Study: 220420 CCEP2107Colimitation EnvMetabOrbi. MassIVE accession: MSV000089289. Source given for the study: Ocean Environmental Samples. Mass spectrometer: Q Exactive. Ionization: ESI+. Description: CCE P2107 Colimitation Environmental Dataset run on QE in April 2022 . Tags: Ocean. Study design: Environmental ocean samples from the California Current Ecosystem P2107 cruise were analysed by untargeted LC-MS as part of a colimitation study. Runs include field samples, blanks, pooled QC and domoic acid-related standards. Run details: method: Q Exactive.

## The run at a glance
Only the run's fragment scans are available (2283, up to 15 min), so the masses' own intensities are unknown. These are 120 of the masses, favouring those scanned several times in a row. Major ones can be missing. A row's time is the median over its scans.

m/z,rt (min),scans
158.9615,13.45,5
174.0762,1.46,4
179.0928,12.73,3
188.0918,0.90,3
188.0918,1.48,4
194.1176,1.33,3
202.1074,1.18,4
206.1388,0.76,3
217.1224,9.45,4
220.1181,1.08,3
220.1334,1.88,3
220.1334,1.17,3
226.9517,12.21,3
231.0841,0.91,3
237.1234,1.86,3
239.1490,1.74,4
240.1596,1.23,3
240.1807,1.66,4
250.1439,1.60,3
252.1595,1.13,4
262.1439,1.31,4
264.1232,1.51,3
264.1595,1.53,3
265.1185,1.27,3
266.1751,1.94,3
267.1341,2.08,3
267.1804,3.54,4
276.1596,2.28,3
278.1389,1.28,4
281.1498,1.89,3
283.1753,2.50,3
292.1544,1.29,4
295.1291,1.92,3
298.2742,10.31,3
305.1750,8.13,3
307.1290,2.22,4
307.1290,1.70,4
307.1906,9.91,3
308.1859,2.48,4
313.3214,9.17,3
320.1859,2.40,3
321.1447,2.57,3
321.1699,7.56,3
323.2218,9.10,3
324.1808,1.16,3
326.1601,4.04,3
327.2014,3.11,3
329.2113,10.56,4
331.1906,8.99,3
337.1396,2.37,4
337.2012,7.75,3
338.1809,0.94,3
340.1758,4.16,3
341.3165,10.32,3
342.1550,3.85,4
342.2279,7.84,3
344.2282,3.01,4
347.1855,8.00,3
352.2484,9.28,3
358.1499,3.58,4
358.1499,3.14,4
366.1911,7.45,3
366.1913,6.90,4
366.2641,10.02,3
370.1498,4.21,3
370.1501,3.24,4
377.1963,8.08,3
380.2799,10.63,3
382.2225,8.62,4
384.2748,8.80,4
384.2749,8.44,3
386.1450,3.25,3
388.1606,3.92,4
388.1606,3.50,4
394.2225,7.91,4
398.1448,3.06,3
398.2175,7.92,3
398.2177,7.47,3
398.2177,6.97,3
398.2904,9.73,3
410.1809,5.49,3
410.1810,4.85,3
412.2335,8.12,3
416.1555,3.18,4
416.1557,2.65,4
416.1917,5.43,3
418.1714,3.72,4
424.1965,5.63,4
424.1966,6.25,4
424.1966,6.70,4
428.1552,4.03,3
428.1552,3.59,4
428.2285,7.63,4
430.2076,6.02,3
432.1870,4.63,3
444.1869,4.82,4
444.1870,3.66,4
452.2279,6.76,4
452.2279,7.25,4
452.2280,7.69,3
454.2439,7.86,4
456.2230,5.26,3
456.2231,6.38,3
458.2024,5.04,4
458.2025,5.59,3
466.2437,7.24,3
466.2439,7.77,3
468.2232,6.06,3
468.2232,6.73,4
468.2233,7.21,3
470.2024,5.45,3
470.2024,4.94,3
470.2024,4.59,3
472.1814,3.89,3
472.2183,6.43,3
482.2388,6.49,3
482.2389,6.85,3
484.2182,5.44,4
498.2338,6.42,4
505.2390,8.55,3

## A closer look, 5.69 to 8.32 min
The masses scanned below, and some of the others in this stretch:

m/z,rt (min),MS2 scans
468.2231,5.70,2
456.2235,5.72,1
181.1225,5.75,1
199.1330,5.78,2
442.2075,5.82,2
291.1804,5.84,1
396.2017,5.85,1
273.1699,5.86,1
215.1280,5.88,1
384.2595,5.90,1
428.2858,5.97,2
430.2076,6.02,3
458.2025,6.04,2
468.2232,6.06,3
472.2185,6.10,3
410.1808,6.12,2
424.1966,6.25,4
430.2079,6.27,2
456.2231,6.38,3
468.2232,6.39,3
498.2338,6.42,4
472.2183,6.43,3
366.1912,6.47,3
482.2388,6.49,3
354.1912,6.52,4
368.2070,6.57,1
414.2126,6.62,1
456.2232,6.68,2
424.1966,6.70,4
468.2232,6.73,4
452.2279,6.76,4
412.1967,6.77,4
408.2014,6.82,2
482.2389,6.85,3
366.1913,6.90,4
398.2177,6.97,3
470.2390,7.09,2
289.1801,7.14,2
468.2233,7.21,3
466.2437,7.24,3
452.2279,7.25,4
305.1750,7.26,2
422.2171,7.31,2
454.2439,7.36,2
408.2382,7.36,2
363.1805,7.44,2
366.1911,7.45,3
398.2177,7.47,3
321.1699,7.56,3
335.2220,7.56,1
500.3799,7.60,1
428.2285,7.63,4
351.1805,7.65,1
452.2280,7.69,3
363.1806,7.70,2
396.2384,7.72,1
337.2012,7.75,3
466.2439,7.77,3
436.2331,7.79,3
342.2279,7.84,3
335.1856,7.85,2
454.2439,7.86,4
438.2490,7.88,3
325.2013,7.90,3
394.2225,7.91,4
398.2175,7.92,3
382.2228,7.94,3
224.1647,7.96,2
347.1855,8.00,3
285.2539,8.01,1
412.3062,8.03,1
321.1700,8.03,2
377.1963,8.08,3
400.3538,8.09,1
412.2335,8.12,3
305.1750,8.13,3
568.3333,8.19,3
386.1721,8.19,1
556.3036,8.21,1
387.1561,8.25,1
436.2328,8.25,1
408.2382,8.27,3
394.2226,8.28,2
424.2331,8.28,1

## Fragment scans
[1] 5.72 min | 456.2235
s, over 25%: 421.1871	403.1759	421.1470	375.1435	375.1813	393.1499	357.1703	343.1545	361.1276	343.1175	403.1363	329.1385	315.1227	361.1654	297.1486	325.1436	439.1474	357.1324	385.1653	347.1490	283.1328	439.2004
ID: Ion C22H34NO9+, likely [M+NH4]+ of C22H30O9; structure open.
Annotated peaks: 297.1486: C19H21O3+ | 325.1436: C20H21O4+ | 329.1385: C19H21O5+ | 343.1175: C19H19O6+ | 343.1545: C20H23O5+ | 347.1490: C19H23O6+ | 357.1703: C21H25O5+ | 361.1276: C19H21O7+ | 361.1654: C20H25O6+ | 375.1435: C20H23O7+ | 375.1813: C21H27O6+ | 385.1653: C22H25O6+ | 403.1759: C22H27O7+ (loss of 2 H2O + NH3) | 421.1871: C22H29O8+ (loss of H2O + NH3)

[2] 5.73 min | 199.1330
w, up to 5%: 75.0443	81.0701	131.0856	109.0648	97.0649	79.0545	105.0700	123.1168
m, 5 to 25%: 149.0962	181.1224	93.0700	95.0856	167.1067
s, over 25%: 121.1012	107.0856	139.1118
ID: Ion C11H19O3+, likely [M+H]+ of C11H18O3; structure open.
Annotated peaks: 75.0443: C3H7O2+ | 93.0700: C7H9+ | 95.0856: C7H11+ | 107.0856: C8H11+ (loss of C3H8O3) | 121.1012: C9H13+ (loss of C2H6O3) | 139.1118: C9H15O+ (loss of C2H4O2) | 149.0962: C10H13O+ | 167.1067: C10H15O2+ (loss of CH4O) | 181.1224: C11H17O2+ (loss of H2O)

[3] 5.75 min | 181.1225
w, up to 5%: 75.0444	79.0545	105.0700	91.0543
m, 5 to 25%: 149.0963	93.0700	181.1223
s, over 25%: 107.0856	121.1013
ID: Appears at about the same time as scan 2, and together they fit one molecule, C11H18O3, as [M+H]+ there and [M+H-H2O]+ here. That would make the ion C11H17O2+.
Annotated peaks: 75.0444: C3H7O2+ | 93.0700: C7H9+ (loss of C4H8O2) | 107.0856: C8H11+ (loss of C3H6O2) | 121.1013: C9H13+ (loss of C2H4O2) | 149.0963: C10H13O+ (loss of CH4O) | 181.1223: C11H17O2+ (precursor)

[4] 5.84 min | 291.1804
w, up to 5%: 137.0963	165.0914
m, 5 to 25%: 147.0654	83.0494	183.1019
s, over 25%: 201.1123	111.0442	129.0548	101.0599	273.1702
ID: Ion C14H27O6+, likely [M+H]+ of C14H26O6; structure open.
Annotated peaks: 83.0494: C5H7O+ | 101.0599: C5H9O2+ | 111.0442: C6H7O2+ | 129.0548: C6H9O3+ | 147.0654: C6H11O4+ | 201.1123: C10H17O4+ (loss of C4H10O2) | 273.1702: C14H25O5+ (loss of H2O)
Candidates for C14H26O6 [M+H]+, with the chance of each: AA-BD2 linear, O=C(CCCCC(=O)OCCCCO)OCCCCO (0.12) | bis(3-hydroxybutyl) hexanedioate, CC(O)CCOC(=O)CCCCC(=O)OCCC(C)O (0.06) | bis(3-hydroxy-2-methylpropyl) hexanedioate, CC(CO)COC(=O)CCCCC(=O)OCC(C)CO (0.03) | other (0.79)

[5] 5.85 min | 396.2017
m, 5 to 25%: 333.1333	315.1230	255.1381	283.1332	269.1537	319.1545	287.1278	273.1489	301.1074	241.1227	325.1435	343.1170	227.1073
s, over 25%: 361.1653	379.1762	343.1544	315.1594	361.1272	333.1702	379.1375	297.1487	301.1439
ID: Ion C20H30NO7+, likely [M+NH4]+ of C20H26O7; structure open.
Annotated peaks: 255.1381: C17H19O2+ | 269.1537: C18H21O2+ | 273.1489: C17H21O3+ | 283.1332: C18H19O3+ | 287.1278: C17H19O4+ | 297.1487: C19H21O3+ | 301.1074: C17H17O5+ | 301.1439: C18H21O4+ | 315.1230: C18H19O5+ | 315.1594: C19H23O4+ | 319.1545: C18H23O5+ (loss of C2H7NO2) | 325.1435: C20H21O4+ | 333.1333: C18H21O6+ | 333.1702: C19H25O5+ (loss of CH5NO2) | 343.1544: C20H23O5+ (loss of 2 H2O + NH3) | 361.1653: C20H25O6+ (loss of H2O + NH3) | 379.1762: C20H27O7+ (loss of NH3)

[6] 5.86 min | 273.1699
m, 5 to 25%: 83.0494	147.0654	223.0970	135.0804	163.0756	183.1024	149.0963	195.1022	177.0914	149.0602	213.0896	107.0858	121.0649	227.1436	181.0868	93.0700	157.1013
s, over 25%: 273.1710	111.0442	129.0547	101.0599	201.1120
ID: Elutes with scan 4, and the two masses fit one molecule, C14H26O6, as [M+H]+ there and [M+H-H2O]+ here. So this ion is probably C14H25O5+.
Annotated peaks: 83.0494: C5H7O+ | 93.0700: C7H9+ | 101.0599: C5H9O2+ | 107.0858: C8H11+ | 111.0442: C6H7O2+ | 121.0649: C8H9O+ | 129.0547: C6H9O3+ | 135.0804: C9H11O+ | 147.0654: C6H11O4+ | 149.0602: C9H9O2+ | 149.0963: C10H13O+ | 157.1013: C12H13+ | 177.0914: C11H13O2+ | 183.1024: C10H15O3+ (loss of C4H10O2) | 195.1022: C11H15O3+ | 201.1120: C10H17O4+ (loss of C4H8O) | 273.1710: C14H25O5+ (precursor)

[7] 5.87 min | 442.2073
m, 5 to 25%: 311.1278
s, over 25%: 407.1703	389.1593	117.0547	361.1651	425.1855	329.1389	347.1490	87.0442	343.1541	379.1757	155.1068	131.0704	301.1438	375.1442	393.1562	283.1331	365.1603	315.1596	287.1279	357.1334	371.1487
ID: Ion C21H32NO9+, likely [M+NH4]+ of C21H28O9; structure open.
Annotated peaks: 87.0442: C4H7O2+ | 117.0547: C5H9O3+ | 131.0704: C6H11O3+ | 155.1068: C9H15O2+ | 283.1331: C18H19O3+ | 301.1438: C18H21O4+ | 311.1278: C19H19O4+ | 315.1596: C19H23O4+ | 329.1389: C19H21O5+ | 343.1541: C20H23O5+ | 347.1490: C19H23O6+ | 357.1334: C20H21O6+ | 361.1651: C20H25O6+ | 365.1603: C19H25O7+ (loss of C2H7NO2) | 371.1487: C21H23O6+ | 375.1442: C20H23O7+ | 379.1757: C20H27O7+ (loss of CH5NO2) | 389.1593: C21H25O7+ (loss of 2 H2O + NH3) | 407.1703: C21H27O8+ (loss of H2O + NH3)

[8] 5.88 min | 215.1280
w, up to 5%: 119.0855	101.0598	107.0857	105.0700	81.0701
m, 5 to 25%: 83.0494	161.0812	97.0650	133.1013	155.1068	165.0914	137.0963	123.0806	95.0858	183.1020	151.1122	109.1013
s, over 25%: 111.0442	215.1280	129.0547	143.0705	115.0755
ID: Composition C11H19O4+; not identified further.
Annotated peaks: 83.0494: C5H7O+ | 95.0858: C7H11+ | 97.0650: C6H9O+ | 101.0598: C5H9O2+ | 107.0857: C8H11+ | 109.1013: C8H13+ | 111.0442: C6H7O2+ | 115.0755: C6H11O2+ | 119.0855: C9H11+ | 123.0806: C8H11O+ (loss of C3H8O3) | 129.0547: C6H9O3+ (loss of C5H10O) | 133.1013: C10H13+ | 137.0963: C9H13O+ (loss of C2H6O3) | 143.0705: C7H11O3+ (loss of C4H8O) | 151.1122: C10H15O+ (loss of CH2O2 + H2O) | 155.1068: C9H15O2+ (loss of C2H4O2) | 161.0812: C7H13O4+ (loss of C4H6) | 165.0914: C10H13O2+ | 183.1020: C10H15O3+ (loss of CH4O) | 215.1280: C11H19O4+ (precursor)

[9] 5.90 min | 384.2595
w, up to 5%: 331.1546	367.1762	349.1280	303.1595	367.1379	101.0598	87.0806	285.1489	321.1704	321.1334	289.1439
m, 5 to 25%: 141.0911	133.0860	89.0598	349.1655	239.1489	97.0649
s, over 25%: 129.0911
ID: Ion C17H38NO8+, likely [M+NH4]+ of C17H34O8; structure open.
Annotated peaks: 89.0598: C4H9O2+ | 97.0649: C6H9O+ | 129.0911: C7H13O2+ | 133.0860: C6H13O3+ | 141.0911: C8H13O2+ | 239.1489: C10H23O6+

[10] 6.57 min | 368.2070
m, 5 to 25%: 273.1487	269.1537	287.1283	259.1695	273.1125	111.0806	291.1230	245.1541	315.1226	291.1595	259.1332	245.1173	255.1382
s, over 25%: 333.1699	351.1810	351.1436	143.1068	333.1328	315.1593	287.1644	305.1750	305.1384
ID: Ion C19H30NO6+, likely [M+NH4]+ of C19H26O6; structure open.
Annotated peaks: 111.0806: C7H11O+ | 143.1068: C8H15O2+ | 245.1541: C16H21O2+ | 255.1382: C17H19O2+ | 259.1332: C16H19O3+ | 259.1695: C17H23O2+ | 269.1537: C18H21O2+ | 273.1125: C16H17O4+ | 273.1487: C17H21O3+ | 287.1283: C17H19O4+ | 287.1644: C18H23O3+ | 291.1230: C16H19O5+ | 291.1595: C17H23O4+ (loss of C2H7NO2) | 305.1384: C17H21O5+ | 305.1750: C18H25O4+ (loss of CH5NO2) | 315.1593: C19H23O4+ (loss of 2 H2O + NH3) | 333.1699: C19H25O5+ (loss of H2O + NH3) | 351.1810: C19H27O6+ (loss of NH3)

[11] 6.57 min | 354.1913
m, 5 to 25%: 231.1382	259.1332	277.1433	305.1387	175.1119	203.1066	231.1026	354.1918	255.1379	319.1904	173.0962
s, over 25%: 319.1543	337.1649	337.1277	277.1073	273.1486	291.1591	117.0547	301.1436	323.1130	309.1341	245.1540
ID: Ion C18H28NO6+, likely [M+NH4]+ of C18H24O6; structure open.
Annotated peaks: 117.0547: C5H9O3+ | 173.0962: C12H13O+ | 175.1119: C12H15O+ | 203.1066: C13H15O2+ | 231.1382: C15H19O2+ | 245.1540: C16H21O2+ | 255.1379: C17H19O2+ | 259.1332: C16H19O3+ | 273.1486: C17H21O3+ | 277.1073: C15H17O5+ | 277.1433: C16H21O4+ (loss of C2H7NO2) | 291.1591: C17H23O4+ (loss of CH5NO2) | 301.1436: C18H21O4+ (loss of 2 H2O + NH3) | 305.1387: C17H21O5+ | 309.1341: C16H21O6+ (loss of C2H7N) | 319.1543: C18H23O5+ (loss of H2O + NH3) | 337.1649: C18H25O6+ (loss of NH3) | 354.1918: C18H28NO6+ (precursor)

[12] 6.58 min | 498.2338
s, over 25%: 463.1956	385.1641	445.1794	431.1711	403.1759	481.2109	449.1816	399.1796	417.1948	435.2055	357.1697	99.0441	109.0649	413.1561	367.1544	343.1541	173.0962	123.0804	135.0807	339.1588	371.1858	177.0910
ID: Ion C24H36NO10+, likely [M+NH4]+ of C24H32O10; structure open.
Annotated peaks: 99.0441: C5H7O2+ | 109.0649: C7H9O+ | 123.0804: C8H11O+ | 135.0807: C9H11O+ | 173.0962: C12H13O+ | 177.0910: C11H13O2+ | 339.1588: C21H23O4+ | 357.1697: C21H25O5+ | 367.1544: C22H23O5+ | 371.1858: C22H27O5+ | 385.1641: C22H25O6+ | 399.1796: C23H27O6+ | 403.1759: C22H27O7+ | 431.1711: C23H27O8+ | 449.1816: C23H29O9+ | 463.1956: C24H31O9+ (loss of H2O + NH3)

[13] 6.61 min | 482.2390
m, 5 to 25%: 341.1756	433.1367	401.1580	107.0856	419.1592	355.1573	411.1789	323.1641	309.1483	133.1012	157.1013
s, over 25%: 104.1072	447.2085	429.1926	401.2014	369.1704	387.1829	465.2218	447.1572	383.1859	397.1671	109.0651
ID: Composition C24H36NO9+; not identified further.
Annotated peaks: 107.0856: C8H11+ | 109.0651: C7H9O+ | 133.1012: C10H13+ | 157.1013: C12H13+ | 323.1641: C21H23O3+ | 341.1756: C21H25O4+ | 369.1704: C22H25O5+ | 383.1859: C23H27O5+ | 429.1926: C24H29O7+ (loss of 2 H2O + NH3)

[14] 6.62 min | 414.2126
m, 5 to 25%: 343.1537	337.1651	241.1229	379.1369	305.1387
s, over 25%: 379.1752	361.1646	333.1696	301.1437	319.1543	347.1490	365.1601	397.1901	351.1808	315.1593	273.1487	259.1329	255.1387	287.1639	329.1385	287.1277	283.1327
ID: Ion C20H32NO8+, likely [M+NH4]+ of C20H28O8; structure open.
Annotated peaks: 255.1387: C17H19O2+ | 273.1487: C17H21O3+ | 283.1327: C18H19O3+ | 287.1277: C17H19O4+ | 287.1639: C18H23O3+ | 301.1437: C18H21O4+ | 305.1387: C17H21O5+ | 315.1593: C19H23O4+ | 319.1543: C18H23O5+ | 329.1385: C19H21O5+ | 333.1696: C19H25O5+ | 337.1651: C18H25O6+ (loss of C2H7NO2) | 343.1537: C20H23O5+ | 347.1490: C19H23O6+ | 351.1808: C19H27O6+ (loss of CH5NO2) | 361.1646: C20H25O6+ (loss of 2 H2O + NH3) | 365.1601: C19H25O7+ | 379.1752: C20H27O7+ (loss of H2O + NH3)

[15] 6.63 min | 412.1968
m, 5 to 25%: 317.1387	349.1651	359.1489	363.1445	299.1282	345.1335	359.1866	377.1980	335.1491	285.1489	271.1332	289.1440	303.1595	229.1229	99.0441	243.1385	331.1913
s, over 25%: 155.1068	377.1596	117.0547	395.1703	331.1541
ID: Ion C20H30NO8+, likely [M+NH4]+ of C20H26O8; structure open.
Annotated peaks: 99.0441: C5H7O2+ | 117.0547: C5H9O3+ | 155.1068: C9H15O2+ | 229.1229: C15H17O2+ | 243.1385: C16H19O2+ | 271.1332: C17H19O3+ | 285.1489: C18H21O3+ | 289.1440: C17H21O4+ | 299.1282: C18H19O4+ | 303.1595: C18H23O4+ | 317.1387: C18H21O5+ | 331.1541: C19H23O5+ | 335.1491: C18H23O6+ (loss of C2H7NO2) | 345.1335: C19H21O6+ | 349.1651: C19H25O6+ (loss of CH5NO2) | 359.1489: C20H23O6+ (loss of 2 H2O + NH3) | 363.1445: C19H23O7+ | 377.1596: C20H25O7+ (loss of H2O + NH3) | 395.1703: C20H27O8+ (loss of NH3)

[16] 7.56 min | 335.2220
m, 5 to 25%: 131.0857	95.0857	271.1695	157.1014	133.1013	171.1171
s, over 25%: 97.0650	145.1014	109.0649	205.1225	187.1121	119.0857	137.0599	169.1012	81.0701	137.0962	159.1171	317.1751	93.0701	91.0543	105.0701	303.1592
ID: Ion C20H31O4+, likely [M+H]+ of C20H30O4; structure open.
Annotated peaks: 81.0701: C6H9+ | 91.0543: C7H7+ | 93.0701: C7H9+ | 95.0857: C7H11+ | 97.0650: C6H9O+ | 105.0701: C8H9+ | 109.0649: C7H9O+ | 119.0857: C9H11+ | 131.0857: C10H11+ | 133.1013: C10H13+ | 137.0599: C8H9O2+ | 137.0962: C9H13O+ | 145.1014: C11H13+ | 157.1014: C12H13+ | 159.1171: C12H15+ | 169.1012: C13H13+ | 171.1171: C13H15+ | 187.1121: C13H15O+ | 205.1225: C13H17O2+ | 271.1695: C18H23O2+

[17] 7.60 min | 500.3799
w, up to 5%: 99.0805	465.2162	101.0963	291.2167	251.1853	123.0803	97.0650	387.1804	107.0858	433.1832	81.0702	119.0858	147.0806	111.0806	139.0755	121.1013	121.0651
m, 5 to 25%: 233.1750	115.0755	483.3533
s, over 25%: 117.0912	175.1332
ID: [M+NH4]+ of C24H50O9, probably PPG (8), CC(O)COC(C)COC(C)COC(C)COC(C)COC(C)COC(C)COC(C)CO.
Annotated peaks: 99.0805: C6H11O+ | 101.0963: C6H13O+ | 115.0755: C6H11O2+ | 117.0912: C6H13O2+ | 175.1332: C9H19O3+ | 233.1750: C12H25O4+ | 483.3533: C24H51O9+ (loss of NH3)
Candidates for C24H50O9 [M+NH4]+, with the chance of each: PPG (8), CC(O)COC(C)COC(C)COC(C)COC(C)COC(C)COC(C)COC(C)CO (0.74) | OCCCOCCCOCCCOCCCOCCCOCCCOCCCOCCCO (0.05) | CC(O)COC(C)COC(C)COC(C)COCC(C)OCC(C)OCC(C)OCC(C)O (0.04) | other (0.17)

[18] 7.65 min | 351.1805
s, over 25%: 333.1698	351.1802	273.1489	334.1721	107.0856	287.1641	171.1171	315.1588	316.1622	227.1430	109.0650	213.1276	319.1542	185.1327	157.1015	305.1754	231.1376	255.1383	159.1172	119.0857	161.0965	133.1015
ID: Ion C19H27O6+, likely [M+H]+ of C19H26O6; structure open.
Annotated peaks: 107.0856: C8H11+ | 109.0650: C7H9O+ | 119.0857: C9H11+ | 133.1015: C10H13+ | 157.1015: C12H13+ | 159.1172: C12H15+ | 161.0965: C11H13O+ | 171.1171: C13H15+ | 185.1327: C14H17+ | 213.1276: C15H17O+ | 227.1430: C16H19O+ | 231.1376: C15H19O2+ | 255.1383: C17H19O2+ | 273.1489: C17H21O3+ (loss of C2H6O3) | 287.1641: C18H23O3+ (loss of CH2O2 + H2O) | 305.1754: C18H25O4+ (loss of CH2O2) | 315.1588: C19H23O4+ (loss of 2 H2O) | 319.1542: C18H23O5+ (loss of CH4O) | 333.1698: C19H25O5+ (loss of H2O) | 351.1802: C19H27O6+ (precursor)

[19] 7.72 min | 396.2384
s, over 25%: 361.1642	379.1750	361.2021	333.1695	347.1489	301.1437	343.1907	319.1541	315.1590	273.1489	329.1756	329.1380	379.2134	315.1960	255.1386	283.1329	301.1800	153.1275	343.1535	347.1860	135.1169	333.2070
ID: Ion C21H34NO6+, likely [M+NH4]+ of C21H30O6; structure open.
Annotated peaks: 135.1169: C10H15+ | 153.1275: C10H17O+ | 283.1329: C18H19O3+ | 301.1437: C18H21O4+ | 301.1800: C19H25O3+ | 315.1590: C19H23O4+ | 315.1960: C20H27O3+ | 319.1541: C18H23O5+ | 329.1756: C20H25O4+ | 333.1695: C19H25O5+ | 333.2070: C20H29O4+ (loss of CH5NO2) | 343.1907: C21H27O4+ (loss of 2 H2O + NH3) | 347.1860: C20H27O5+ | 361.2021: C21H29O5+ (loss of H2O + NH3)

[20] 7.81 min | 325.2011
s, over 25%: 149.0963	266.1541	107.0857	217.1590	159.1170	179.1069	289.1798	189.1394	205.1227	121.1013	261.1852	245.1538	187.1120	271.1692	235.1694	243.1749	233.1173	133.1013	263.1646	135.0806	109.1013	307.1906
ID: Ion C18H29O5+, likely [M+H]+ of C18H28O5; structure open.
Annotated peaks: 107.0857: C8H11+ | 109.1013: C8H13+ | 121.1013: C9H13+ | 133.1013: C10H13+ | 135.0806: C9H11O+ | 149.0963: C10H13O+ | 159.1170: C12H15+ | 179.1069: C11H15O2+ | 205.1227: C13H17O2+ | 217.1590: C15H21O+ | 235.1694: C15H23O2+ (loss of C3H6O3) | 243.1749: C17H23O+ | 245.1538: C16H21O2+ | 261.1852: C17H25O2+ (loss of CH2O2 + H2O) | 263.1646: C16H23O3+ (loss of C2H6O2) | 271.1692: C18H23O2+ (loss of 3 H2O) | 289.1798: C18H25O3+ (loss of 2 H2O) | 307.1906: C18H27O4+ (loss of H2O)

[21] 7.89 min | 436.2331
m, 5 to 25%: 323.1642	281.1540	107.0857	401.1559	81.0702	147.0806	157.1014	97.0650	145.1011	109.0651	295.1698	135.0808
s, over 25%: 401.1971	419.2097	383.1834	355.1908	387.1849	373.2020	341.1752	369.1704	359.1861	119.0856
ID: Ion C23H34NO7+, likely [M+NH4]+ of C23H30O7; structure open.
Annotated peaks: 81.0702: C6H9+ | 97.0650: C6H9O+ | 107.0857: C8H11+ | 109.0651: C7H9O+ | 119.0856: C9H11+ | 135.0808: C9H11O+ | 145.1011: C11H13+ | 147.0806: C10H11O+ | 157.1014: C12H13+ | 295.1698: C20H23O2+ | 323.1642: C21H23O3+ | 341.1752: C21H25O4+ | 355.1908: C22H27O4+ | 359.1861: C21H27O5+ (loss of C2H7NO2) | 369.1704: C22H25O5+ | 373.2020: C22H29O5+ (loss of CH5NO2) | 401.1971: C23H29O6+ (loss of H2O + NH3)

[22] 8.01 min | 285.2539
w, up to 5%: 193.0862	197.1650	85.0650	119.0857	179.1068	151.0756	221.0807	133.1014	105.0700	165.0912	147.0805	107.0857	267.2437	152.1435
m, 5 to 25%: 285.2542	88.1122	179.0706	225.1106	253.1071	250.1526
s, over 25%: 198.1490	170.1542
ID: Ion C16H33N2O2+, likely [M+H]+ of C16H32N2O2; structure open.
Annotated peaks: 88.1122: C5H14N+ | 170.1542: C10H20NO+ | 197.1650: C11H21N2O+ (loss of C5H12O) | 198.1490: C11H20NO2+ (loss of C5H13N) | 285.2542: C16H33N2O2+ (precursor)

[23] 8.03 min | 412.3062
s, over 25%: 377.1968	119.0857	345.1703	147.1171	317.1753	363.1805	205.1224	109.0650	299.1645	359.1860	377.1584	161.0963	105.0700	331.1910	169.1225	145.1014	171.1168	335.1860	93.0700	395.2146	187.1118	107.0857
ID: Ion C23H42NO5+, likely [M+NH4]+ of C23H38O5; structure open.
Annotated peaks: 93.0700: C7H9+ | 105.0700: C8H9+ | 107.0857: C8H11+ | 109.0650: C7H9O+ | 119.0857: C9H11+ | 145.1014: C11H13+ | 147.1171: C11H15+ | 161.0963: C11H13O+ | 169.1225: C10H17O2+ | 171.1168: C13H15+ | 187.1118: C13H15O+ | 205.1224: C13H17O2+

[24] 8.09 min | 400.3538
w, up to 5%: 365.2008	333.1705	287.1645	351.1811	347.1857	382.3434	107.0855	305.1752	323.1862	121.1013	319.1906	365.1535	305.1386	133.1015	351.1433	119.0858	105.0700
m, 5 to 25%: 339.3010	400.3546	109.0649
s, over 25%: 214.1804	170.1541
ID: Ion C22H46N3O3+, likely [M+H]+ of C22H45N3O3; structure open.
Annotated peaks: 109.0649: C7H9O+ | 170.1541: C10H20NO+ | 214.1804: C12H24NO2+ | 339.3010: C20H39N2O2+ (loss of C2H7NO) | 400.3546: C22H46N3O3+ (precursor)
Candidates for C22H45N3O3 [M+H]+, with the chance of each: CCCCCCCC(=O)NCCN(CCO)CCNC(=O)CCCCCCC (0.25) | other (0.75)

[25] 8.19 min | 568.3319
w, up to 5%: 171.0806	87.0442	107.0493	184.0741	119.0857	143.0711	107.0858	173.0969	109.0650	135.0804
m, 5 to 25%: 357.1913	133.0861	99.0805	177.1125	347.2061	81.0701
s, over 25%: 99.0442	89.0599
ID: Ion C26H50NO12+, likely [M+NH4]+ of C26H46O12; structure open.
Annotated peaks: 81.0701: C6H9+ | 87.0442: C4H7O2+ | 89.0599: C4H9O2+ | 99.0442: C5H7O2+ | 99.0805: C6H11O+ | 133.0861: C6H13O3+ | 171.0806: C12H11O+ | 177.1125: C8H17O4+ | 347.2061: C17H31O7+

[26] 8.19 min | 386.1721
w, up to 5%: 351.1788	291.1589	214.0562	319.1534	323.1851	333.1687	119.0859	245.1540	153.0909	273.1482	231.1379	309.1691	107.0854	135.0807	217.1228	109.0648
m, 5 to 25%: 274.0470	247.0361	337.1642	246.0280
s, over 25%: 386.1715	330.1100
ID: Neutral losses: C4H8 to 330.1100. Small ions: 135.0807 C9H11O+, 119.0859 C9H11+, 109.0648 C7H9O+, 107.0854 C8H11+.

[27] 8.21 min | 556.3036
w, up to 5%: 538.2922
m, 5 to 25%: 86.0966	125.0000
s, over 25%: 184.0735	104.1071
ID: Ion C28H47NO8P+, likely [M+H]+ of C28H46NO8P; structure open. Likely class: Glycerophospholipids.
Annotated peaks: 86.0966: C5H12N+ | 104.1071: C5H14NO+ | 125.0000: C2H6O4P+ | 184.0735: C5H15NO4P+ | 538.2922: C28H45NO7P+ (loss of H2O)

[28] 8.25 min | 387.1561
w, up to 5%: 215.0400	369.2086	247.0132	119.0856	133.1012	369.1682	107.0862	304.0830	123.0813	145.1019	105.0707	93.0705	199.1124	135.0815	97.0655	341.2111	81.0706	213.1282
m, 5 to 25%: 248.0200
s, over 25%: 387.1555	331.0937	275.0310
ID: Best ion formula, uncertain: C21H27N2OS2+.
Annotated peaks: 215.0400: C12H9NOS+• | 248.0200: C12H10NOS2+ | 275.0310: C13H11N2OS2+ | 331.0937: C17H19N2OS2+ (loss of C4H8) | 387.1555: C21H27N2OS2+ (precursor)

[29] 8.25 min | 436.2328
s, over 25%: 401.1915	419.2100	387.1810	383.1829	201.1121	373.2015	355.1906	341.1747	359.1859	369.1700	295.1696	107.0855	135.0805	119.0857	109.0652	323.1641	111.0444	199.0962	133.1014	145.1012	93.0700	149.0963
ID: Best ion formula, uncertain: C23H34NO7+.
Annotated peaks: 93.0700: C7H9+ | 107.0855: C8H11+ | 109.0652: C7H9O+ | 111.0444: C6H7O2+ | 119.0857: C9H11+ | 133.1014: C10H13+ | 135.0805: C9H11O+ | 145.1012: C11H13+ | 149.0963: C10H13O+ | 199.0962: C10H15O4+ | 201.1121: C10H17O4+ | 295.1696: C20H23O2+ | 323.1641: C21H23O3+ | 341.1747: C21H25O4+ | 355.1906: C22H27O4+ | 359.1859: C21H27O5+ (loss of C2H7NO2) | 369.1700: C22H25O5+ | 373.2015: C22H29O5+ (loss of CH5NO2) | 387.1810: C22H27O6+

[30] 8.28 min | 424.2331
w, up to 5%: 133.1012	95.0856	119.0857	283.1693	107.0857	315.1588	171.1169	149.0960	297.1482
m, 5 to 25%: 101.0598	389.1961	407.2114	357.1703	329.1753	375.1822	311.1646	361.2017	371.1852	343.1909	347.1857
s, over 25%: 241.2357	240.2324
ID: Composition C22H34NO7+; not identified further. Some main peaks are unassigned, so the spectrum may be mixed.

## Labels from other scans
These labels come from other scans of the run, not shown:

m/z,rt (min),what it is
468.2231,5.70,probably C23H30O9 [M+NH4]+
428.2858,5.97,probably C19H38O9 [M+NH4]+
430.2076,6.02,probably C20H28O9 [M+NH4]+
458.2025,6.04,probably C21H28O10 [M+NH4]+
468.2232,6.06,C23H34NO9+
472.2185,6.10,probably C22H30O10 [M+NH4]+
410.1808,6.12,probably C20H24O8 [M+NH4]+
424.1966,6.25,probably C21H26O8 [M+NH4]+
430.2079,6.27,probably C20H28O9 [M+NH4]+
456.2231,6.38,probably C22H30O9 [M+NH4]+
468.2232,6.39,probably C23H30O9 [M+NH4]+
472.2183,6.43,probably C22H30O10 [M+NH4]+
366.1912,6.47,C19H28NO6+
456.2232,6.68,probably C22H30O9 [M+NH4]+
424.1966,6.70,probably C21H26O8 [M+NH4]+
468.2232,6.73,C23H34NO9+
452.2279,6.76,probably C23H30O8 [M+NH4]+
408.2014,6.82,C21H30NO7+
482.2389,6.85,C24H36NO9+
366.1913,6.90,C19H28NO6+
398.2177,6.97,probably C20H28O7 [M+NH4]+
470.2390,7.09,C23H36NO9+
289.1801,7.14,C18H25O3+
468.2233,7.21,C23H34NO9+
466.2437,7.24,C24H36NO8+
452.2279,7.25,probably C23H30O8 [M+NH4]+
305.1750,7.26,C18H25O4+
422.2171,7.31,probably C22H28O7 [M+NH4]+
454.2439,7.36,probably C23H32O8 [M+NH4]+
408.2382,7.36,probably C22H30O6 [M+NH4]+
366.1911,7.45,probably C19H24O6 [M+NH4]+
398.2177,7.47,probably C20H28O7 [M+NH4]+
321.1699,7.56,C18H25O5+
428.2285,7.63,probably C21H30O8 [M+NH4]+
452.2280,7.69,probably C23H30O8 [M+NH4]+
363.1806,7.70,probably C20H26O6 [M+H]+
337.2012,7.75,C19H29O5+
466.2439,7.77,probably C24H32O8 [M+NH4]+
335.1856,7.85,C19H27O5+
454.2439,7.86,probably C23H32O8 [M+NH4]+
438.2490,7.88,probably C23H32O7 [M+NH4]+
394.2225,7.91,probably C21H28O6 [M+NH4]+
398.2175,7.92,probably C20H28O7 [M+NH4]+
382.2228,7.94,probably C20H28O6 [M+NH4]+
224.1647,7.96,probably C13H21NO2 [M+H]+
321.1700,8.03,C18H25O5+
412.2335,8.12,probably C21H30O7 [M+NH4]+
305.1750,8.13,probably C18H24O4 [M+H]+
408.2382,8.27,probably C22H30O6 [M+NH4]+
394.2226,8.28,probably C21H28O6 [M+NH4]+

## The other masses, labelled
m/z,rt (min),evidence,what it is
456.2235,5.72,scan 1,probably C22H30O9 [M+NH4]+
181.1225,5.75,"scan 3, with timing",probably [M+H-H2O]+ of the molecule that gives 199.1330 (C11H18O3)
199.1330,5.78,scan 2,probably C11H18O3 [M+H]+
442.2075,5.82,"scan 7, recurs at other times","probably C21H28O9 [M+NH4]+ (perhaps background, or a peak's tail)"
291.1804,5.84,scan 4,probably C14H26O6 [M+H]+
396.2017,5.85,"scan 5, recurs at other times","probably C20H26O7 [M+NH4]+ (perhaps background, or a peak's tail)"
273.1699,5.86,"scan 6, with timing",probably [M+H-H2O]+ of the molecule that gives 291.1804 (C14H26O6)
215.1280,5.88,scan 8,C11H19O4+
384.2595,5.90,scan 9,probably C17H34O8 [M+NH4]+
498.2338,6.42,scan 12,probably C24H32O10 [M+NH4]+
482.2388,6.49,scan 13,C24H36NO9+
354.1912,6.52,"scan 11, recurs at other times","probably C18H24O6 [M+NH4]+ (perhaps background, or a peak's tail)"
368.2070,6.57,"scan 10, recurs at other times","probably C19H26O6 [M+NH4]+ (perhaps background, or a peak's tail)"
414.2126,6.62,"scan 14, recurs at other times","probably C20H28O8 [M+NH4]+ (perhaps background, or a peak's tail)"
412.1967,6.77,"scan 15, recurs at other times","probably C20H26O8 [M+NH4]+ (perhaps background, or a peak's tail)"
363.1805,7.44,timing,probably [M+H-H2O]+ of the molecule that gives 398.2177 (C20H28O7)
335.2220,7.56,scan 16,probably C20H30O4 [M+H]+
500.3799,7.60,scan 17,"likely PPG (8), C24H50O9 [M+NH4]+, usually a lab contaminant"
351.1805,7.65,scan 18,probably C19H26O6 [M+H]+
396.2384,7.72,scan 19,probably C21H30O6 [M+NH4]+
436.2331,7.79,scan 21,probably C23H30O7 [M+NH4]+
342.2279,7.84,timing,probably [M+NH4]+ of the molecule that gives 325.2013 (C18H28O5)
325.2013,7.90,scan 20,probably C18H28O5 [M+H]+
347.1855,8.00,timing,probably [M+H-H2O]+ of the molecule that gives 382.2228 (C20H28O6)
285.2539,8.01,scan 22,probably C16H32N2O2 [M+H]+
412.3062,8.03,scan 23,probably C23H38O5 [M+NH4]+
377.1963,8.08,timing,probably [M+H-H2O]+ of the molecule that gives 412.2335 (C21H30O7)
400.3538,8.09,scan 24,probably C22H45N3O3 [M+H]+
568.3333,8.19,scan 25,probably C26H46O12 [M+NH4]+
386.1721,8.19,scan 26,unlabelled
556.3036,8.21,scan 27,probably C28H46NO8P [M+H]+
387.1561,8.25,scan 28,tentatively C21H27N2OS2+
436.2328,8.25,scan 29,tentatively C23H34NO7+
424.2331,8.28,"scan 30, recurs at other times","probably C22H34NO7+ (the spectrum may be mixed) (perhaps background, or a peak's tail)"

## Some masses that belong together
- At 5.78 min, 2 masses probably come from one molecule, C11H18O3: 199.1330 [M+H]+ and 181.1225 [M+H-H2O]+.
- At 5.84 min, 2 masses probably come from one molecule, C14H26O6: 291.1804 [M+H]+ and 273.1699 [M+H-H2O]+.
- At 7.47 min, 2 masses probably come from one molecule, C20H28O7: 398.2177 [M+NH4]+ and 363.1805 [M+H-H2O]+.
- At 7.90 min, 2 masses probably come from one molecule, C18H28O5: 325.2013 [M+H]+ and 342.2279 [M+NH4]+.
- At 7.94 min, 2 masses probably come from one molecule, C20H28O6: 382.2228 [M+NH4]+ and 347.1855 [M+H-H2O]+.
- At 8.12 min, 2 masses probably come from one molecule, C21H30O7: 412.2335 [M+NH4]+ and 377.1963 [M+H-H2O]+.